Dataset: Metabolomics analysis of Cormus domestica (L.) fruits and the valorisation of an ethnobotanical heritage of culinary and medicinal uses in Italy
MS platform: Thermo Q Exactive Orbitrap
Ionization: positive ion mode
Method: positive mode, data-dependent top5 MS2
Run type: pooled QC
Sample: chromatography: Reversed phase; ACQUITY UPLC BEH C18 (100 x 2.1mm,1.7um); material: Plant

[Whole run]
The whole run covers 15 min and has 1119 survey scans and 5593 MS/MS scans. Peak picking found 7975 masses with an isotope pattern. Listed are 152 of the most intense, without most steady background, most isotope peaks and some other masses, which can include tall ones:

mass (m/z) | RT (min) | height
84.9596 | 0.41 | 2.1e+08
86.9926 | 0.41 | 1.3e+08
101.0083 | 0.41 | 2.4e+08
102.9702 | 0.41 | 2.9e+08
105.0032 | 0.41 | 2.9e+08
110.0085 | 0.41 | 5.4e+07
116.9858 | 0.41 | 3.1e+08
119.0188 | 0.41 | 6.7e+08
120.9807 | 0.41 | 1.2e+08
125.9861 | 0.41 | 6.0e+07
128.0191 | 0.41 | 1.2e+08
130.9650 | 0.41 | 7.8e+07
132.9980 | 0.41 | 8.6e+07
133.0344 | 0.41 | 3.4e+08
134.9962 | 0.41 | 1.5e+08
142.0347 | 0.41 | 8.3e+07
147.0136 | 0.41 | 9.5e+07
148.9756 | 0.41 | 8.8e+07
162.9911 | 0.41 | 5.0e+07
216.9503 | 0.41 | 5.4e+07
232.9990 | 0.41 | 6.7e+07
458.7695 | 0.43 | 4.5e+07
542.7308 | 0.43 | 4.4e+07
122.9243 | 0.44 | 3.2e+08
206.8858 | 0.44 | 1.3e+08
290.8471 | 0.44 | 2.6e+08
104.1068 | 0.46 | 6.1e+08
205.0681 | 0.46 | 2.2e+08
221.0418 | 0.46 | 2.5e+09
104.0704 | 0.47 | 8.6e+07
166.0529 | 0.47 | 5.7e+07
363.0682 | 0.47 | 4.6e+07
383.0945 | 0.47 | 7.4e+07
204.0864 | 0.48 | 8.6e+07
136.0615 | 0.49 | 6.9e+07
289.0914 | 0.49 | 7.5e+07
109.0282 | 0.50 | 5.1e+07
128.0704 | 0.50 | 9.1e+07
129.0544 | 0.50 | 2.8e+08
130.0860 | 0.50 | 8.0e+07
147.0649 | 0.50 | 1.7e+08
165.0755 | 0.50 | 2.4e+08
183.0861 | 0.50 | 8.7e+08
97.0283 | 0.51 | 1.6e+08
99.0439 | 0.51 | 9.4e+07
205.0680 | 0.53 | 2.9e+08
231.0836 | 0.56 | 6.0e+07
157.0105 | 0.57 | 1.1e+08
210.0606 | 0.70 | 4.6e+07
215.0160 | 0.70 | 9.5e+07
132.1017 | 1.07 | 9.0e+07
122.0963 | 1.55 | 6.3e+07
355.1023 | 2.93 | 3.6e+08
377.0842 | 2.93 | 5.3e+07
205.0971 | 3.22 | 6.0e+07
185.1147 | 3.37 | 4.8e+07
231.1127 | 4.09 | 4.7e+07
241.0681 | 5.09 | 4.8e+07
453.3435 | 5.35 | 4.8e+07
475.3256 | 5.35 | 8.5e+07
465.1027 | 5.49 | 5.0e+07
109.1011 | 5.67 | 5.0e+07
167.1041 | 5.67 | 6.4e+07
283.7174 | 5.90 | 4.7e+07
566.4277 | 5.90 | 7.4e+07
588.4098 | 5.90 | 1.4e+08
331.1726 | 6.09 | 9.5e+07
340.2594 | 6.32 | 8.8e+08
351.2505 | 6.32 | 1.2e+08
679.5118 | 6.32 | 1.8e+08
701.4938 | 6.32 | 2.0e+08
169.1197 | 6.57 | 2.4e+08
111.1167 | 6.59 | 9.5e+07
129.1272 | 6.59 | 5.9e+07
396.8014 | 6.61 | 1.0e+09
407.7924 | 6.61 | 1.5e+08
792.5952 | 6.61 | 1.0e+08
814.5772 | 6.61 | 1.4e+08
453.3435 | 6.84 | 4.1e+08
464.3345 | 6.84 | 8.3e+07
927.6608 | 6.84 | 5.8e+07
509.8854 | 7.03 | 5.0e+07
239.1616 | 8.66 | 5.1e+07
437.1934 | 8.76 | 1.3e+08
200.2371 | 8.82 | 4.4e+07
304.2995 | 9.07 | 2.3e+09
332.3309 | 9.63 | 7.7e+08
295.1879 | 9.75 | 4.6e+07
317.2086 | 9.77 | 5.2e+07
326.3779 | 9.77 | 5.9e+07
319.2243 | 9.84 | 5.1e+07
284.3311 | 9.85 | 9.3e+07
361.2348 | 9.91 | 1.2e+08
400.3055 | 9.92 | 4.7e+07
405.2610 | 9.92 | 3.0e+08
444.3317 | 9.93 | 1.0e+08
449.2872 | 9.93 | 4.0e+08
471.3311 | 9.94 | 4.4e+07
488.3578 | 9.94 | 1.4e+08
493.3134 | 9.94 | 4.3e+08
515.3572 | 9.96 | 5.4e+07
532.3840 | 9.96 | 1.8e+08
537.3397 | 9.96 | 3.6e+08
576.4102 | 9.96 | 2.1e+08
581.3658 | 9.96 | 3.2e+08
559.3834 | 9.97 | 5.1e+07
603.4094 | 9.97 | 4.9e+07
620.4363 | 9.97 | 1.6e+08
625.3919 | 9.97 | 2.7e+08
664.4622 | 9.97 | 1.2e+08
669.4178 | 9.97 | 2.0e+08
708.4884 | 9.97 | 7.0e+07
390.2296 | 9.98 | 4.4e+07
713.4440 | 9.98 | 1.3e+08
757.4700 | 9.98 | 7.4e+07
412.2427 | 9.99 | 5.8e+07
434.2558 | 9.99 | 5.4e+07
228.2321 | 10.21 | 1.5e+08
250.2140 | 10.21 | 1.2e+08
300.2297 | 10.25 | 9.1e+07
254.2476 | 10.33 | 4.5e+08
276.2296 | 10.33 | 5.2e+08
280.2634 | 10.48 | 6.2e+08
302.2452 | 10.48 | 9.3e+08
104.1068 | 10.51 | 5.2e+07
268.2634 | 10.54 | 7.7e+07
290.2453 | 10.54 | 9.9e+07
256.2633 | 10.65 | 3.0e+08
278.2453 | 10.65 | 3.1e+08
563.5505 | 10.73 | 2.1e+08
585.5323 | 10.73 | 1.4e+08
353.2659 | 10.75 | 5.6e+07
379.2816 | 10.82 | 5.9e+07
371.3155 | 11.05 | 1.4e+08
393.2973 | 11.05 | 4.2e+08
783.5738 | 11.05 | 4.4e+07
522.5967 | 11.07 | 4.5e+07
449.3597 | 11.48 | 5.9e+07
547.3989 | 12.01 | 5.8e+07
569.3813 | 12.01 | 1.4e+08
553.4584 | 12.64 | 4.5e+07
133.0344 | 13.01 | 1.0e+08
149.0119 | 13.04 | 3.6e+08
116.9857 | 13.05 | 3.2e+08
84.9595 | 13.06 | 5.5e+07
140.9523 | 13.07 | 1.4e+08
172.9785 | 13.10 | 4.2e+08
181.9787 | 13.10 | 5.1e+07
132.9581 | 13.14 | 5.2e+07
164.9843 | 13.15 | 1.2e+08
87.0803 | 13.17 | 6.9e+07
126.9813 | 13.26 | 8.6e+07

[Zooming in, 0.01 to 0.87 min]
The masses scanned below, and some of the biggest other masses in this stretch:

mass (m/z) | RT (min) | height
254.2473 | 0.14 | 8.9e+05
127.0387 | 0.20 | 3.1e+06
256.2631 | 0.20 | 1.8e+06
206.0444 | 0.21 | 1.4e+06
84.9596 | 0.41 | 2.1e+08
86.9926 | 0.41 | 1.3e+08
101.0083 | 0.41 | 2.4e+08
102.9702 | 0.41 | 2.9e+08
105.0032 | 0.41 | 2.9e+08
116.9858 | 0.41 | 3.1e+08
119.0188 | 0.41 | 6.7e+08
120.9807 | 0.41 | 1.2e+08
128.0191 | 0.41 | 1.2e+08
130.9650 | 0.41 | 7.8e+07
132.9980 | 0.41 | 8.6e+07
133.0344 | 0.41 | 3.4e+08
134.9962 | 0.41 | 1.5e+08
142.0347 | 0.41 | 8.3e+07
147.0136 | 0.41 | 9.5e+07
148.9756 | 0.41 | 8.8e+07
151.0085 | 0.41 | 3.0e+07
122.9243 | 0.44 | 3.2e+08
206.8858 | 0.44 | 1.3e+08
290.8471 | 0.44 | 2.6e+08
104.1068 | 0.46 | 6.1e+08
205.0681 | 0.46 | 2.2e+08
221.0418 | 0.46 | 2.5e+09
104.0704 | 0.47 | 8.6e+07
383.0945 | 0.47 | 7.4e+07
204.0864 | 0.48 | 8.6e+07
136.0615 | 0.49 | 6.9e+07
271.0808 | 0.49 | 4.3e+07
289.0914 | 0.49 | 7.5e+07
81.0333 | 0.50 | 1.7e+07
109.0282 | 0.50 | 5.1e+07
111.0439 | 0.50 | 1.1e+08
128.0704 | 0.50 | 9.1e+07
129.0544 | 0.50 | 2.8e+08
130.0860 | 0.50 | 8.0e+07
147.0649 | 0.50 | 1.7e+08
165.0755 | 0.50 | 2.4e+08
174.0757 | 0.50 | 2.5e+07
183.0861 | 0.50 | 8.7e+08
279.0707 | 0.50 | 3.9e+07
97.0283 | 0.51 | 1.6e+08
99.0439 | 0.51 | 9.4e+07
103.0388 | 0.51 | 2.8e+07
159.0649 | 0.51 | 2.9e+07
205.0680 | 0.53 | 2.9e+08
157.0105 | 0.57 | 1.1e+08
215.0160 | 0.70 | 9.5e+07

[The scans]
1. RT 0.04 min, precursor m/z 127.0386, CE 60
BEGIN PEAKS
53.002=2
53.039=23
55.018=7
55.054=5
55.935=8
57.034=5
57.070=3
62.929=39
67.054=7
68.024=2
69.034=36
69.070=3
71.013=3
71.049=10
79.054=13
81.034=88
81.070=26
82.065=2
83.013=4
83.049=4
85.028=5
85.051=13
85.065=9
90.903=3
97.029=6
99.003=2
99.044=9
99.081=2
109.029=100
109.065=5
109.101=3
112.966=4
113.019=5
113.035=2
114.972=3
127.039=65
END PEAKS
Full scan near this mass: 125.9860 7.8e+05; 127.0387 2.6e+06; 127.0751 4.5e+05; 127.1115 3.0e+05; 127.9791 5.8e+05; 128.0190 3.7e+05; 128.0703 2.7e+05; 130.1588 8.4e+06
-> Ion formula C6H7O3+; adduct and structure open. Confidence 1.00.
Annotated peaks: 53.039 C4H5+; 55.018 C3H3O+; 55.054 C4H7+; 57.034 C3H5O+; 69.034 C4H5O+; 71.049 C4H7O+; 81.034 C5H5O+; 83.013 C4H3O2+; 83.049 C5H7O+; 85.028 C4H5O2+; 97.029 C5H5O2+; 99.044 C5H7O2+; 109.029 C6H5O2+; 127.039 C6H7O3+ precursor

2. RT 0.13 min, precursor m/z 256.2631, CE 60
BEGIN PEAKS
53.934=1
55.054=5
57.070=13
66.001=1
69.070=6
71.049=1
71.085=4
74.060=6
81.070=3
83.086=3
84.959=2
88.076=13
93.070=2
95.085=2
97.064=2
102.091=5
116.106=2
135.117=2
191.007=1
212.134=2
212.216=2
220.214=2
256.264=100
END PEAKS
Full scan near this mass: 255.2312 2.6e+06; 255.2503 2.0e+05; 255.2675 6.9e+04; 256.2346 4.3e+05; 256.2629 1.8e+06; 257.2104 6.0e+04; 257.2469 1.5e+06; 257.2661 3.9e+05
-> Likely Palmitamide, CCCCCCCCCCCCCCCC(N)=O or a close isomer (C16H33NO, [M+H]+). Confidence 0.85. Class: Fatty Acyls.
Annotated peaks: 55.054 C4H7+; 57.070 C4H9+; 69.070 C5H9+; 71.049 C4H7O+; 71.085 C5H11+; 74.060 C3H8NO+; 81.070 C6H9+; 83.086 C6H11+; 88.076 C4H10NO+; 93.070 C7H9+; 95.085 C7H11+; 97.064 C6H9O+; 102.091 C5H12NO+; 116.106 C6H14NO+; 135.117 C10H15+; 256.264 C16H34NO+ precursor
Chance of each structure for C16H33NO [M+H]+: Palmitamide, CCCCCCCCCCCCCCCC(N)=O: 0.42; other: 0.58

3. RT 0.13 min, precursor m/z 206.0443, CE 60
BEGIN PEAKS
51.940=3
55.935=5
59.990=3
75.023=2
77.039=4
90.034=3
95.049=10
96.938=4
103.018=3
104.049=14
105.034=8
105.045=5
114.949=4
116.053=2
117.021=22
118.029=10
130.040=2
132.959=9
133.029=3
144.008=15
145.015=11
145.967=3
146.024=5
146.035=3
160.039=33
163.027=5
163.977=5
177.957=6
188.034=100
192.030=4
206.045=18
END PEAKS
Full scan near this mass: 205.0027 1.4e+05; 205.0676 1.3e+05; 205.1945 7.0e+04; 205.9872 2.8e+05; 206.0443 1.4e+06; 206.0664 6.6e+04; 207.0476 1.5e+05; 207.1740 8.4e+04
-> C10H8NO4+; most likely C10H7NO4 as [M+H]+. No structure assigned. Confidence 0.98.
Annotated peaks: 104.049 C7H6N+; 105.034 C7H5O+; 118.029 C7H4NO+; 160.039 C9H6NO2+; 188.034 C10H6NO3+; 192.030 C9H6NO4+; 206.045 C10H8NO4+ precursor

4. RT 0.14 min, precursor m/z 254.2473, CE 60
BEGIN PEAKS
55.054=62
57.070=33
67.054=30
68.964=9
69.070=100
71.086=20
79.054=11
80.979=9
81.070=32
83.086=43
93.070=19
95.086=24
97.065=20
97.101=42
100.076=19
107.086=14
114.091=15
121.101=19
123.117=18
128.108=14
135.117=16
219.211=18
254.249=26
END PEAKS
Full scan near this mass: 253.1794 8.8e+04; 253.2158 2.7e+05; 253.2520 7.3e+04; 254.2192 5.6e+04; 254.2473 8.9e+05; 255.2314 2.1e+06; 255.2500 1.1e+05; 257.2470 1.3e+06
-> A weak lead: FA 16:1 amide, C16H31NO, [M+H]+. Confidence 0.65.
Annotated peaks: 55.054 C4H7+; 57.070 C4H9+; 67.054 C5H7+; 69.070 C5H9+; 71.086 C5H11+; 79.054 C6H7+; 81.070 C6H9+; 83.086 C6H11+; 93.070 C7H9+; 95.086 C7H11+; 97.065 C6H9O+; 97.101 C7H13+; 100.076 C5H10NO+; 107.086 C8H11+; 114.091 C6H12NO+; 121.101 C9H13+; 123.117 C9H15+; 128.108 C7H14NO+; 135.117 C10H15+; 219.211 C16H27+; 254.249 C16H32NO+ precursor

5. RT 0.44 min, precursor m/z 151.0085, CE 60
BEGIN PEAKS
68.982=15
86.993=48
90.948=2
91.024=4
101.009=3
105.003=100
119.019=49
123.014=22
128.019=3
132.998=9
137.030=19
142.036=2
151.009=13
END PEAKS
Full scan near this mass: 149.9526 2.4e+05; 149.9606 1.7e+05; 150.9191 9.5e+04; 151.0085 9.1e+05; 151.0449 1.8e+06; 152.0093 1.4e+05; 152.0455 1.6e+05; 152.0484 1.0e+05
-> Losses from the precursor: CH2O2 to 105.003, CH2O2 + H2O to 86.993. The spectrum may be mixed.

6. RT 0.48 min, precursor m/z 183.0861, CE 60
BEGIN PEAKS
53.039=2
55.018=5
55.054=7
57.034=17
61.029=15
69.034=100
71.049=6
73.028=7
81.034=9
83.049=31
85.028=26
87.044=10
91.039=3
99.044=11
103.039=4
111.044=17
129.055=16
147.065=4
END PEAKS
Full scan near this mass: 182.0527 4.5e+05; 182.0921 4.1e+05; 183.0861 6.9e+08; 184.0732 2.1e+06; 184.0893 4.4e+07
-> Level 3: C6H14O6 | [M+H]+ | Mannitol or isomer | C(O)C(O)C(O)C(O)C(O)CO. Compound class: Organooxygen compounds.
Annotated peaks: 53.039 C4H5+; 55.018 C3H3O+; 55.054 C4H7+; 57.034 C3H5O+; 61.029 C2H5O2+; 69.034 C4H5O+; 71.049 C4H7O+; 73.028 C3H5O2+; 81.034 C5H5O+; 83.049 C5H7O+; 85.028 C4H5O2+; 87.044 C4H7O2+; 91.039 C3H7O3+; 99.044 C5H7O2+; 103.039 C4H7O3+; 111.044 C6H7O2+; 129.055 C6H9O3+; 147.065 C6H11O4+

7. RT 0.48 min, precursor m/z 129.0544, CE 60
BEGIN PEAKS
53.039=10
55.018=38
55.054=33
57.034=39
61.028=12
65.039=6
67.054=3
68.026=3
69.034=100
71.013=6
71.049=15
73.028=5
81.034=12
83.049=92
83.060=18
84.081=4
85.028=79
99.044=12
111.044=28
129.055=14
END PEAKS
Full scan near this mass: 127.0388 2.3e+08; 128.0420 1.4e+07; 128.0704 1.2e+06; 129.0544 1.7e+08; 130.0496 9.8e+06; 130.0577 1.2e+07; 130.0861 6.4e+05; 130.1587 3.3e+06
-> Elutes with scan 6, whose fragments include this mass, so it may be a piece formed before the scan. Going by this scan only: Ion formula C6H9O3+; adduct and structure open. Possibly formed in the source. Confidence 1.00.
Annotated peaks: 53.039 C4H5+; 55.018 C3H3O+; 55.054 C4H7+; 57.034 C3H5O+; 61.028 C2H5O2+; 65.039 C5H5+; 69.034 C4H5O+; 71.013 C3H3O2+; 71.049 C4H7O+; 73.028 C3H5O2+; 81.034 C5H5O+; 83.049 C5H7O+; 85.028 C4H5O2+; 99.044 C5H7O2+; 111.044 C6H7O2+; 129.055 C6H9O3+ precursor

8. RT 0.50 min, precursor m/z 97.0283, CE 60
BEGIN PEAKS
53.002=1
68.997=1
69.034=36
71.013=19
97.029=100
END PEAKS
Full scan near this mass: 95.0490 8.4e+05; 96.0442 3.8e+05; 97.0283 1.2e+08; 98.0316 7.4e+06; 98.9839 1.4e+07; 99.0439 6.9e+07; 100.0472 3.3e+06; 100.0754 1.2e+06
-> Ion formula C5H5O2+; adduct and structure open. Confidence 1.00.
Annotated peaks: 69.034 C4H5O+; 71.013 C3H3O2+; 97.029 C5H5O2+ precursor

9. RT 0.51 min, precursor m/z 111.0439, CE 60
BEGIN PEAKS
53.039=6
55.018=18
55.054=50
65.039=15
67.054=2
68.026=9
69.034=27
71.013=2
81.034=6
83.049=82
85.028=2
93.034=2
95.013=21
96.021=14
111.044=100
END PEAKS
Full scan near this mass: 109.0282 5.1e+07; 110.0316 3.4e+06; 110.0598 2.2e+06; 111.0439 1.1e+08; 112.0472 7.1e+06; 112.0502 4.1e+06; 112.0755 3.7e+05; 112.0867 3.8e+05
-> Comes out with scan 6, which has this ion among its fragments, so it may be a piece formed before the scan. Without that clue: Ion formula C6H7O2+; adduct and structure open. Possibly formed in the source. Confidence 1.00.
Annotated peaks: 53.039 C4H5+; 55.018 C3H3O+; 55.054 C4H7+; 65.039 C5H5+; 69.034 C4H5O+; 81.034 C5H5O+; 83.049 C5H7O+; 95.013 C5H3O2+; 96.021 C5H4O2+•; 111.044 C6H7O2+ precursor

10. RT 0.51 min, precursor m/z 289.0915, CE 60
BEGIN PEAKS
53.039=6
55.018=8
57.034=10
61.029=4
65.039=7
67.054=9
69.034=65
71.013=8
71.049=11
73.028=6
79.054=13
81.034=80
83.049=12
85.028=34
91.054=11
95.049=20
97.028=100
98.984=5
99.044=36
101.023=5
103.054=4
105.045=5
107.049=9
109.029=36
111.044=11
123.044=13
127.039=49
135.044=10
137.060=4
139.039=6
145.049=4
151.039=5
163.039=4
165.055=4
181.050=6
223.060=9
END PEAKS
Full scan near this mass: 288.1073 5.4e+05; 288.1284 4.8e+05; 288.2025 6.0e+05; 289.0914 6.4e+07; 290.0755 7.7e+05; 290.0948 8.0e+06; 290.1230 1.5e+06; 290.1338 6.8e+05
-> Ion formula C12H17O8+; adduct and structure open. Confidence 1.00.
Annotated peaks: 53.039 C4H5+; 55.018 C3H3O+; 57.034 C3H5O+; 61.029 C2H5O2+; 65.039 C5H5+; 67.054 C5H7+; 69.034 C4H5O+; 71.013 C3H3O2+; 71.049 C4H7O+; 73.028 C3H5O2+; 79.054 C6H7+; 81.034 C5H5O+; 83.049 C5H7O+; 85.028 C4H5O2+; 91.054 C7H7+; 95.049 C6H7O+; 97.028 C5H5O2+; 99.044 C5H7O2+; 101.023 C4H5O3+; 103.054 C8H7+; 107.049 C7H7O+; 109.029 C6H5O2+; 111.044 C6H7O2+; 123.044 C7H7O2+; 127.039 C6H7O3+; 135.044 C8H7O2+; 139.039 C7H7O3+; 145.049 C6H9O4+; 151.039 C8H7O3+; 165.055 C9H9O3+; 181.050 C9H9O4+; 223.060 C11H11O5+

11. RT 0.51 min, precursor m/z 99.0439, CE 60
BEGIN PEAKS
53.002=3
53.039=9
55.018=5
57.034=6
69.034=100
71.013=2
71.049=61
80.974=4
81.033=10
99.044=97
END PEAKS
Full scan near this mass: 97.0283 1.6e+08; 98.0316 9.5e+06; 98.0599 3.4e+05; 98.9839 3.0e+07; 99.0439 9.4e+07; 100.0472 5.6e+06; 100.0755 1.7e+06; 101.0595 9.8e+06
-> Elutes with scan 6, which has this ion among its fragments, so it may be a piece formed before the scan. Going by this scan only: Ion formula C5H7O2+; adduct and structure open. Confidence 1.00.
Annotated peaks: 53.039 C4H5+; 55.018 C3H3O+; 57.034 C3H5O+; 69.034 C4H5O+; 71.049 C4H7O+; 81.033 C5H5O+; 99.044 C5H7O2+ precursor

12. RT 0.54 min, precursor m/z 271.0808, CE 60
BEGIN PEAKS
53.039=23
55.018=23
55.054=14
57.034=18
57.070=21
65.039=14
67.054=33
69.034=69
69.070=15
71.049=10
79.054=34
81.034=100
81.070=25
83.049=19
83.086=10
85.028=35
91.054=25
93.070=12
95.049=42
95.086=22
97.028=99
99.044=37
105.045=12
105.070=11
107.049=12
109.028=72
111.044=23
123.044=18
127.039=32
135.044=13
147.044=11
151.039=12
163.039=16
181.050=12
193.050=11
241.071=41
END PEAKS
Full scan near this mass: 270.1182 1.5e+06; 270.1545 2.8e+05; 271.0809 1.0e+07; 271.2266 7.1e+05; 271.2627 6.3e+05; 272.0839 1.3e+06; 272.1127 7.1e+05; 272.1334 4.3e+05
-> Ion formula C12H15O7+; adduct and structure open. Confidence 0.98.
Annotated peaks: 53.039 C4H5+; 55.018 C3H3O+; 55.054 C4H7+; 57.034 C3H5O+; 57.070 C4H9+; 65.039 C5H5+; 67.054 C5H7+; 69.034 C4H5O+; 69.070 C5H9+; 71.049 C4H7O+; 79.054 C6H7+; 81.034 C5H5O+; 81.070 C6H9+; 83.049 C5H7O+; 83.086 C6H11+; 85.028 C4H5O2+; 91.054 C7H7+; 93.070 C7H9+; 95.049 C6H7O+; 95.086 C7H11+; 97.028 C5H5O2+; 99.044 C5H7O2+; 105.070 C8H9+; 107.049 C7H7O+; 109.028 C6H5O2+; 111.044 C6H7O2+; 123.044 C7H7O2+; 127.039 C6H7O3+; 135.044 C8H7O2+; 147.044 C9H7O2+; 151.039 C8H7O3+; 163.039 C9H7O3+; 181.050 C9H9O4+; 193.050 C10H9O4+; 241.071 C11H13O6+

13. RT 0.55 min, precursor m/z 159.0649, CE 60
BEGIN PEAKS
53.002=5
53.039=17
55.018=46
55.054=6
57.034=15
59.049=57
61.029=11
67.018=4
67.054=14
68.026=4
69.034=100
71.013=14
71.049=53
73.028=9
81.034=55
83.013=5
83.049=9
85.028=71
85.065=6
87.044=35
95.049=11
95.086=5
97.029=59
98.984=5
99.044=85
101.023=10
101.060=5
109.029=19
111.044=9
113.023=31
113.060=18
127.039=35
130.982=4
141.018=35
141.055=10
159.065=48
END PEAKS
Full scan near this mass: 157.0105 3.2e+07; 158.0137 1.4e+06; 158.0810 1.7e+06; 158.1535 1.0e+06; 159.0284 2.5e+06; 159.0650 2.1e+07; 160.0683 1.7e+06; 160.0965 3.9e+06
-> C7H11O4+; most likely C7H10O4 as [M+H]+. No structure assigned. Confidence 0.79.
Annotated peaks: 53.002 C3HO+; 53.039 C4H5+; 55.018 C3H3O+; 55.054 C4H7+; 57.034 C3H5O+; 59.049 C3H7O+; 61.029 C2H5O2+; 67.054 C5H7+; 69.034 C4H5O+; 71.013 C3H3O2+; 71.049 C4H7O+; 73.028 C3H5O2+; 81.034 C5H5O+; 83.013 C4H3O2+; 83.049 C5H7O+; 85.028 C4H5O2+; 85.065 C5H9O+; 87.044 C4H7O2+; 95.049 C6H7O+; 97.029 C5H5O2+; 99.044 C5H7O2+; 101.023 C4H5O3+; 101.060 C5H9O2+; 109.029 C6H5O2+; 111.044 C6H7O2+; 113.023 C5H5O3+; 113.060 C6H9O2+; 127.039 C6H7O3+; 141.055 C7H9O3+; 159.065 C7H11O4+ precursor

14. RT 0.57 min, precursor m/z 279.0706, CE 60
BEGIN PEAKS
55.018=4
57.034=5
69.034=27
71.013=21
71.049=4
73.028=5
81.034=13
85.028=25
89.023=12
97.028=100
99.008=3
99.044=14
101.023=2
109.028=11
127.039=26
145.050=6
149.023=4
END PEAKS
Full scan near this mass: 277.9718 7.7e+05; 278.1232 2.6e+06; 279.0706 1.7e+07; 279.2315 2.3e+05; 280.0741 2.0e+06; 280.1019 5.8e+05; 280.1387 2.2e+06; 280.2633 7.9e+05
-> Ion formula C10H15O9+; adduct and structure open. Confidence 0.99.
Annotated peaks: 57.034 C3H5O+; 69.034 C4H5O+; 71.013 C3H3O2+; 71.049 C4H7O+; 73.028 C3H5O2+; 81.034 C5H5O+; 85.028 C4H5O2+; 89.023 C3H5O3+; 97.028 C5H5O2+; 99.044 C5H7O2+; 109.028 C6H5O2+; 127.039 C6H7O3+; 145.050 C6H9O4+

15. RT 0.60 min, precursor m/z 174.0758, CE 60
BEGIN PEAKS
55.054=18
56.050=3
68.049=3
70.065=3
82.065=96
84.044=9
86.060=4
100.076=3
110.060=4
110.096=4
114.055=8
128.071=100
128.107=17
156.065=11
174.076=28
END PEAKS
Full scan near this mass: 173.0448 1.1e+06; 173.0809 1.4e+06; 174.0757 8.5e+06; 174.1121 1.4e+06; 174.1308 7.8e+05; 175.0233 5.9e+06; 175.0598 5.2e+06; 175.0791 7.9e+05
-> C7H12NO4+; most likely C7H11NO4 as [M+H]+. No structure assigned. Confidence 0.80.
Annotated peaks: 55.054 C4H7+; 82.065 C5H8N+; 84.044 C4H6NO+; 86.060 C4H8NO+; 114.055 C5H8NO2+; 128.071 C6H10NO2+; 156.065 C7H10NO3+; 174.076 C7H12NO4+ precursor

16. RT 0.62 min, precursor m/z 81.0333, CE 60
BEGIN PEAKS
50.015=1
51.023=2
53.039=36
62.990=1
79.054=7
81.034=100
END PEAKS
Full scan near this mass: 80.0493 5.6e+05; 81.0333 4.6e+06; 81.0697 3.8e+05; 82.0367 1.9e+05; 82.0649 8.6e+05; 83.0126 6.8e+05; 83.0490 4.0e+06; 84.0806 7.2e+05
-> Appears at about the same time as scan 13, which has this ion among its fragments, so it may be a piece formed before the scan. From this scan alone: Ion formula C5H5O+; adduct and structure open. Confidence 1.00.
Annotated peaks: 51.023 C4H3+; 53.039 C4H5+; 81.034 C5H5O+ precursor

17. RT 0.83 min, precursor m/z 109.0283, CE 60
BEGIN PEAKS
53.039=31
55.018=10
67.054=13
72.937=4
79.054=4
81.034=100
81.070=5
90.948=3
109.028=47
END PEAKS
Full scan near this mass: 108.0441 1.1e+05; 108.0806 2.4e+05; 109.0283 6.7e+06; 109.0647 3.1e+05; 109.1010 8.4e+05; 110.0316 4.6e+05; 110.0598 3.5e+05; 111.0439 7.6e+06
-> This mass peaks at the same time as that of scan 13, whose fragments include this mass, so it may be a piece broken off in the ion source. Without that clue: Ion formula C6H5O2+; adduct and structure open. Confidence 1.00.
Annotated peaks: 53.039 C4H5+; 55.018 C3H3O+; 81.034 C5H5O+; 109.028 C6H5O2+ precursor

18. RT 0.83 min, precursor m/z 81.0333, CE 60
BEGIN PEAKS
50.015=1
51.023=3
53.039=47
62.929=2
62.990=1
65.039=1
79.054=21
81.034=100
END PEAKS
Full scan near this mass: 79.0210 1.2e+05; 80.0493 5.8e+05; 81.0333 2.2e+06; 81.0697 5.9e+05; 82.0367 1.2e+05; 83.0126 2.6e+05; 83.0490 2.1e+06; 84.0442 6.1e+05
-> This mass peaks at the same time as that of scan 13, which has this ion among its fragments, so it may be a piece formed before the scan. From this scan alone: Ion formula C5H5O+; adduct and structure open. Confidence 0.97.
Annotated peaks: 51.023 C4H3+; 53.039 C4H5+; 81.034 C5H5O+ precursor

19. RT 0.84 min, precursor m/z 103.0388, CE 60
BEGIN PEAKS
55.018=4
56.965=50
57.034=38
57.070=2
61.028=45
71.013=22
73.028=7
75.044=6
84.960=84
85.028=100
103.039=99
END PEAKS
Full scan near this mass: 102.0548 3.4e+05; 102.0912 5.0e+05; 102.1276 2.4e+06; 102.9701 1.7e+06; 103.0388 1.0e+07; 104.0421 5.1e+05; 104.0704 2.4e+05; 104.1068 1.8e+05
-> C4H7O3+; most likely C4H6O3 as [M+H]+. No structure assigned. Confidence 0.92.
Annotated peaks: 57.034 C3H5O+; 61.028 C2H5O2+; 71.013 C3H3O2+; 73.028 C3H5O2+; 75.044 C3H7O2+; 85.028 C4H5O2+; 103.039 C4H7O3+ precursor
Chance of each structure for C4H6O3 [M+H]+: 3-hydroxy-2-methoxyprop-2-enal, COC(C=O)=CO: 0.35; 3-methoxyoxirane-2-carbaldehyde, COC1OC1C=O: 0.10; 3-methoxyprop-2-enoic acid, COC=CC(=O)O: 0.05; COC(O)=CC=O: 0.05; 3-methoxy-2-oxopropanal, COCC(=O)C=O: 0.04; other: 0.41

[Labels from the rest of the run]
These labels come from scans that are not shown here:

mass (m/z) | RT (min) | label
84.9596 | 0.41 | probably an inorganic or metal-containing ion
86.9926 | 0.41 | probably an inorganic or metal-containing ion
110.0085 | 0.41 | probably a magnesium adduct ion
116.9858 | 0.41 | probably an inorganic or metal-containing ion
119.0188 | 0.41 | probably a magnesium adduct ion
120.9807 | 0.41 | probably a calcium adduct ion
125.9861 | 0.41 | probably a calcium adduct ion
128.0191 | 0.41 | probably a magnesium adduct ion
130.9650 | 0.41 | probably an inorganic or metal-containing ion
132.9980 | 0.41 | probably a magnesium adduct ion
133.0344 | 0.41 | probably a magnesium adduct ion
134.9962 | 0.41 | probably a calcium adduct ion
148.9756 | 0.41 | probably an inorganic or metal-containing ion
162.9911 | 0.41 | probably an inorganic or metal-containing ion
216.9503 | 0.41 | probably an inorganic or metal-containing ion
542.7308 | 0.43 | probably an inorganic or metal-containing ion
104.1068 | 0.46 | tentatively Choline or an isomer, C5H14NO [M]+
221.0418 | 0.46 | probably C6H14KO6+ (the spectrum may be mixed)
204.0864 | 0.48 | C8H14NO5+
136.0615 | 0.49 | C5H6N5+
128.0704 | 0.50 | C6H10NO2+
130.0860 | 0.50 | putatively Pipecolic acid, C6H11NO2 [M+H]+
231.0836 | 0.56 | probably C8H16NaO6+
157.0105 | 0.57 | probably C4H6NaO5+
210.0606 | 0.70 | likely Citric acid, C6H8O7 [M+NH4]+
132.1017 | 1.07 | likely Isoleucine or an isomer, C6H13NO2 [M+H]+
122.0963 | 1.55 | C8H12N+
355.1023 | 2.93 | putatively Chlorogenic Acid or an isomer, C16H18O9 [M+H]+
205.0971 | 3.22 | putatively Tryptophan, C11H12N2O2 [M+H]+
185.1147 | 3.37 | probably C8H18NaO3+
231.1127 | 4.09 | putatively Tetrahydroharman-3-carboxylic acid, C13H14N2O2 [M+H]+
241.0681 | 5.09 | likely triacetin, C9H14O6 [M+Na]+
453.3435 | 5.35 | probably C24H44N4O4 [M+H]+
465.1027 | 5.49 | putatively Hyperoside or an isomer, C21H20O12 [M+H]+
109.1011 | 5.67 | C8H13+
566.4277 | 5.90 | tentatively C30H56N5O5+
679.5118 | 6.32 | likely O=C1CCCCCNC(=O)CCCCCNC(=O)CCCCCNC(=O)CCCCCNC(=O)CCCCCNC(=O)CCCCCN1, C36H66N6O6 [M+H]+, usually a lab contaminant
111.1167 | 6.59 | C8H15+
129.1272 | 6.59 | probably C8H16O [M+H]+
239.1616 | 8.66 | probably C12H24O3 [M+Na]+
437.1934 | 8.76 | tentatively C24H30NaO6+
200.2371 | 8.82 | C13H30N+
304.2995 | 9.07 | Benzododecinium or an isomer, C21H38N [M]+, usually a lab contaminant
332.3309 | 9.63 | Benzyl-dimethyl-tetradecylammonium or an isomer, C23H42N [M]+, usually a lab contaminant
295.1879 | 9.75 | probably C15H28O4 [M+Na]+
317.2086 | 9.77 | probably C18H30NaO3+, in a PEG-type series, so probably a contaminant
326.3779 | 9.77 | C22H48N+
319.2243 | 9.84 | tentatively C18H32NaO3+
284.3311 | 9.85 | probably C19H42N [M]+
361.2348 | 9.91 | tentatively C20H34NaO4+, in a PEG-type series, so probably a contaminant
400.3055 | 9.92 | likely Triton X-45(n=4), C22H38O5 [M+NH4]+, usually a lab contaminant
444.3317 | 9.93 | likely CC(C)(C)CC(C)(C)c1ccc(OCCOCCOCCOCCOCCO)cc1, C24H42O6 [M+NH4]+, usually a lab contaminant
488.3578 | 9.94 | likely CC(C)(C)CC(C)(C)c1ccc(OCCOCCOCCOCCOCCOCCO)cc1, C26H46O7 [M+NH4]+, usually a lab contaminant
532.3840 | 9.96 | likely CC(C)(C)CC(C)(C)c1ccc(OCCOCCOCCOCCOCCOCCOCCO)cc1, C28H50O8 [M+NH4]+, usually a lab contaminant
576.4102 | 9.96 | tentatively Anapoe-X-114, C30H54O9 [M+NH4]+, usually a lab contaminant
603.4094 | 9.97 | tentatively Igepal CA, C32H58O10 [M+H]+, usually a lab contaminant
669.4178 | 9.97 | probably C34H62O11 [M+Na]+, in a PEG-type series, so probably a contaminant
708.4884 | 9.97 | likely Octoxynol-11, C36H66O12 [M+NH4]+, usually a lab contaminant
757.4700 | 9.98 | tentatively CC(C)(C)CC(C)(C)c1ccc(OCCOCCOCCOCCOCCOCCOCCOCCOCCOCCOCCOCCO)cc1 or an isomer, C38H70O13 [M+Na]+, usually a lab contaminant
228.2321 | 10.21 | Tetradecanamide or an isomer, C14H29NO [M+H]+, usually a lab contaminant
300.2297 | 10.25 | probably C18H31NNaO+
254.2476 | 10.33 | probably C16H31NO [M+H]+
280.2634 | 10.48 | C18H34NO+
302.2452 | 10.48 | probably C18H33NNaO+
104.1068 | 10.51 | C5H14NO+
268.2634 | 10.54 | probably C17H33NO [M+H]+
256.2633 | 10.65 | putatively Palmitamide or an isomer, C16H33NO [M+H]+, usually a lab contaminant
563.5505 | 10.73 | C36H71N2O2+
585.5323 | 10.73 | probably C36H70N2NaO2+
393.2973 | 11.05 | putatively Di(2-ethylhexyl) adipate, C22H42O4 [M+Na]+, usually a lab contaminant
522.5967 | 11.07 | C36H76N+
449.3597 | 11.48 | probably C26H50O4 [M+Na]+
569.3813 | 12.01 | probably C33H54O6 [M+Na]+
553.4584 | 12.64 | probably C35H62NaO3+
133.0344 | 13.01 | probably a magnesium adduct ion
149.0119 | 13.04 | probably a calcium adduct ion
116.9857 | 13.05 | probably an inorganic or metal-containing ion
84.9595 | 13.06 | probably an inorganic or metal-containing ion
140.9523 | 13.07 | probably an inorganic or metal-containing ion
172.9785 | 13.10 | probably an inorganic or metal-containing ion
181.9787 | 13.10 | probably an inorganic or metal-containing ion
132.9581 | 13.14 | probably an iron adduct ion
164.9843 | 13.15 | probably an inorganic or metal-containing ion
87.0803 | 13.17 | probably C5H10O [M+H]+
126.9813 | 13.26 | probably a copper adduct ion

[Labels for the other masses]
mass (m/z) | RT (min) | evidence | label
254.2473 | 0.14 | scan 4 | tentatively FA 16:1 amide, C16H31NO [M+H]+, usually a lab contaminant
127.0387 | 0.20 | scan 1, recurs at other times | C6H7O3+ (perhaps background, or a peak's tail)
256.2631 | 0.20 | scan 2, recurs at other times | likely Palmitamide or an isomer, C16H33NO [M+H]+, usually a lab contaminant (perhaps background, or a peak's tail)
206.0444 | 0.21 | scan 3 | probably C10H7NO4 [M+H]+
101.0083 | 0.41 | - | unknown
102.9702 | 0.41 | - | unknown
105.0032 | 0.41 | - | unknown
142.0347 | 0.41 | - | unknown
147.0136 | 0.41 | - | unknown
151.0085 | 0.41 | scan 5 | unknown
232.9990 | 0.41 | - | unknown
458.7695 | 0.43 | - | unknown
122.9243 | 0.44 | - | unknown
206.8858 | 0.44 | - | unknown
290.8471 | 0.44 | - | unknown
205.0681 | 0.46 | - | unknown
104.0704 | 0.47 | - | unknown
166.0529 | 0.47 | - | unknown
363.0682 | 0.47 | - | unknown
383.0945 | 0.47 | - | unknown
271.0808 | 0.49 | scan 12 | C12H15O7+
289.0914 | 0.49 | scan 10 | C12H17O8+
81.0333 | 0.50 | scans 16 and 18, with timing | C5H5O+, probably an in-source fragment of the molecule that gives 159.0649 (C7H10O4)
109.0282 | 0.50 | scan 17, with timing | C6H5O2+, probably an in-source fragment of the molecule that gives 159.0649 (C7H10O4)
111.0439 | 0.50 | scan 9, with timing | C6H7O2+, probably an in-source fragment of the molecule that gives 183.0861 (tentatively Mannitol or an isomer)
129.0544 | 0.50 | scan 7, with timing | C6H9O3+, probably an in-source fragment of the molecule that gives 183.0861 (tentatively Mannitol or an isomer)
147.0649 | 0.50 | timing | probably [M+H-2H2O]+ of the molecule that gives 183.0861 (tentatively Mannitol or an isomer)
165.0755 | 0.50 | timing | probably [M+H-H2O]+ of the molecule that gives 183.0861 (tentatively Mannitol or an isomer)
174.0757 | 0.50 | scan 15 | probably C7H11NO4 [M+H]+
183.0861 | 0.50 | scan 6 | tentatively Mannitol or an isomer, C6H14O6 [M+H]+
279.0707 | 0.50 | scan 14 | C10H15O9+
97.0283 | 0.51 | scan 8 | C5H5O2+
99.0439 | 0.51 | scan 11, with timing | C5H7O2+, probably an in-source fragment of the molecule that gives 183.0861 (tentatively Mannitol or an isomer)
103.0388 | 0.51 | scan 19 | probably C4H6O3 [M+H]+
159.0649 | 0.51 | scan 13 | probably C7H10O4 [M+H]+
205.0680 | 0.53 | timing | probably [M+Na]+ of the molecule that gives 183.0861 (tentatively Mannitol or an isomer)
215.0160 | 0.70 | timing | probably [M+Na]+ of the molecule that gives 210.0606 (likely Citric acid)
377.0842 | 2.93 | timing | probably [M+Na]+ of the molecule that gives 355.1023 (putatively Chlorogenic Acid or an isomer)
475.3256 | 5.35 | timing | probably [M+Na]+ of the molecule that gives 453.3435 (C24H44N4O4)
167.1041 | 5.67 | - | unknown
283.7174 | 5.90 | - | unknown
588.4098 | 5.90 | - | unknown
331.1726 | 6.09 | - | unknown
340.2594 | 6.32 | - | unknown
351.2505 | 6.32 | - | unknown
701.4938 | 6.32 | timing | probably [M+Na]+ of the molecule that gives 679.5118 (C36H66N6O6), usually a lab contaminant
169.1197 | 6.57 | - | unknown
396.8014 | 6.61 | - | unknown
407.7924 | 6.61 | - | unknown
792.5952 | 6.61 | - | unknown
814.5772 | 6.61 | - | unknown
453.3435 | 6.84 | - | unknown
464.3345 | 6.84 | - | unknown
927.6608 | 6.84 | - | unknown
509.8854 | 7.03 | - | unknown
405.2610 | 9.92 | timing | probably [M+Na]+ of the molecule that gives 400.3055 (likely Triton X-45(n=4)), usually a lab contaminant
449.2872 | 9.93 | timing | probably [M+Na]+ of the molecule that gives 444.3317 (likely CC(C)(C)CC(C)(C)c1ccc(OCCOCCOCCOCCOCCO)cc1), usually a lab contaminant
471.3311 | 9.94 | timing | probably [M+H]+ of the molecule that gives 488.3578 (C26H46O7), usually a lab contaminant
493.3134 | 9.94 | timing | probably [M+Na]+ of the molecule that gives 488.3578 (C26H46O7), usually a lab contaminant
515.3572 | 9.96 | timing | probably [M+H]+ of the molecule that gives 532.3840 (C28H50O8), usually a lab contaminant
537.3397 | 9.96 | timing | probably [M+Na]+ of the molecule that gives 532.3840 (C28H50O8), usually a lab contaminant
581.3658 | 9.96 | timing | probably [M+Na]+ of the molecule that gives 576.4102 (tentatively Anapoe-X-114), usually a lab contaminant
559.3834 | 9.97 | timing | probably [M+H]+ of the molecule that gives 576.4102 (tentatively Anapoe-X-114), usually a lab contaminant
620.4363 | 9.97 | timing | probably [M+NH4]+ of the molecule that gives 603.4094 (tentatively Igepal CA), usually a lab contaminant
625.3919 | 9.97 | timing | probably [M+Na]+ of the molecule that gives 603.4094 (tentatively Igepal CA), usually a lab contaminant
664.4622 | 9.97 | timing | probably [M+NH4]+ of the molecule that gives 669.4178 (C34H62O11), in a PEG-type series, so probably a contaminant
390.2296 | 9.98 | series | likely an ethoxylated polymer, in a series 44.026 Da apart in neutral mass
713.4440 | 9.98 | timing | probably [M+Na]+ of the molecule that gives 708.4884 (likely Octoxynol-11), usually a lab contaminant
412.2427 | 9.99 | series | likely an ethoxylated polymer, in a series 44.026 Da apart in neutral mass
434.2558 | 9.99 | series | likely an ethoxylated polymer, in a series 44.026 Da apart in neutral mass
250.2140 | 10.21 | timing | probably [M+Na]+ of the molecule that gives 228.2321 (Tetradecanamide or an isomer), usually a lab contaminant
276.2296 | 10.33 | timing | probably [M+Na]+ of the molecule that gives 254.2476 (C16H31NO)
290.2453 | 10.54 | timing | probably [M+Na]+ of the molecule that gives 268.2634 (C17H33NO)
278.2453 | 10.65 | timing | probably [M+Na]+ of the molecule that gives 256.2633 (putatively Palmitamide or an isomer), usually a lab contaminant
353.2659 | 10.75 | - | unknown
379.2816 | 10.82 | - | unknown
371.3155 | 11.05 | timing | probably [M+H]+ of the molecule that gives 393.2973 (putatively Di(2-ethylhexyl) adipate), usually a lab contaminant
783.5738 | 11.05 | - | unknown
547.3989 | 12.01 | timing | probably [M+H]+ of the molecule that gives 569.3813 (C33H54O6)

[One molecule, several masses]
- At 0.50 min, 7 masses probably come from one molecule, tentatively Mannitol or an isomer (C6H14O6): 183.0861 [M+H]+, 205.0680 [M+Na]+, 165.0755 [M+H-H2O]+, 147.0649 [M+H-2H2O]+, 99.0439 fragment, 111.0439 fragment and 129.0544 fragment.
- At 0.51 min, 3 masses probably come from one molecule, C7H10O4: 159.0649 [M+H]+, 81.0333 fragment and 109.0282 fragment.
- At 0.70 min, 2 masses probably come from one molecule, likely Citric acid (C6H8O7): 210.0606 [M+NH4]+ and 215.0160 [M+Na]+.
- At 2.93 min, 2 masses probably come from one molecule, putatively Chlorogenic Acid or an isomer (C16H18O9): 355.1023 [M+H]+ and 377.0842 [M+Na]+.
- At 5.35 min, 2 masses probably come from one molecule, C24H44N4O4: 453.3435 [M+H]+ and 475.3256 [M+Na]+.
- At 6.32 min, 2 masses probably come from one molecule, likely O=C1CCCCCNC(=O)CCCCCNC(=O)CCCCCNC(=O)CCCCCNC(=O)CCCCCNC(=O)CCCCCN1 (C36H66N6O6), usually a lab contaminant: 679.5118 [M+H]+ and 701.4938 [M+Na]+.
- At 9.92 min, 2 masses probably come from one molecule, likely Triton X-45(n=4) (C22H38O5), usually a lab contaminant: 400.3055 [M+NH4]+ and 405.2610 [M+Na]+.
- At 9.93 min, 2 masses probably come from one molecule, likely CC(C)(C)CC(C)(C)c1ccc(OCCOCCOCCOCCOCCO)cc1 (C24H42O6), usually a lab contaminant: 444.3317 [M+NH4]+ and 449.2872 [M+Na]+.
- At 9.94 min, 3 masses probably come from one molecule, likely CC(C)(C)CC(C)(C)c1ccc(OCCOCCOCCOCCOCCOCCO)cc1 (C26H46O7), usually a lab contaminant: 488.3578 [M+NH4]+, 471.3311 [M+H]+ and 493.3134 [M+Na]+.
- At 9.96 min, 3 masses probably come from one molecule, likely CC(C)(C)CC(C)(C)c1ccc(OCCOCCOCCOCCOCCOCCOCCO)cc1 (C28H50O8), usually a lab contaminant: 532.3840 [M+NH4]+, 515.3572 [M+H]+ and 537.3397 [M+Na]+.
- At 9.96 min, 3 masses probably come from one molecule, tentatively Anapoe-X-114 (C30H54O9), usually a lab contaminant: 576.4102 [M+NH4]+, 559.3834 [M+H]+ and 581.3658 [M+Na]+.
- At 9.97 min, 2 masses probably come from one molecule, likely Octoxynol-11 (C36H66O12), usually a lab contaminant: 708.4884 [M+NH4]+ and 713.4440 [M+Na]+.
- At 9.97 min, 3 masses probably come from one molecule, tentatively Igepal CA (C32H58O10), usually a lab contaminant: 603.4094 [M+H]+, 625.3919 [M+Na]+ and 620.4363 [M+NH4]+.
- At 9.97 min, 2 masses probably come from one molecule, C34H62O11, in a PEG-type series, so probably a contaminant: 669.4178 [M+Na]+ and 664.4622 [M+NH4]+.
- At 10.21 min, 2 masses probably come from one molecule, Tetradecanamide or an isomer (C14H29NO), usually a lab contaminant: 228.2321 [M+H]+ and 250.2140 [M+Na]+.
- At 10.33 min, 2 masses probably come from one molecule, C16H31NO: 254.2476 [M+H]+ and 276.2296 [M+Na]+.
- At 10.54 min, 2 masses probably come from one molecule, C17H33NO: 268.2634 [M+H]+ and 290.2453 [M+Na]+.
- At 10.65 min, 2 masses probably come from one molecule, putatively Palmitamide or an isomer (C16H33NO), usually a lab contaminant: 256.2633 [M+H]+ and 278.2453 [M+Na]+.
- At 11.05 min, 2 masses probably come from one molecule, putatively Di(2-ethylhexyl) adipate (C22H42O4), usually a lab contaminant: 393.2973 [M+Na]+ and 371.3155 [M+H]+.
- At 12.01 min, 2 masses probably come from one molecule, C33H54O6: 569.3813 [M+Na]+ and 547.3989 [M+H]+.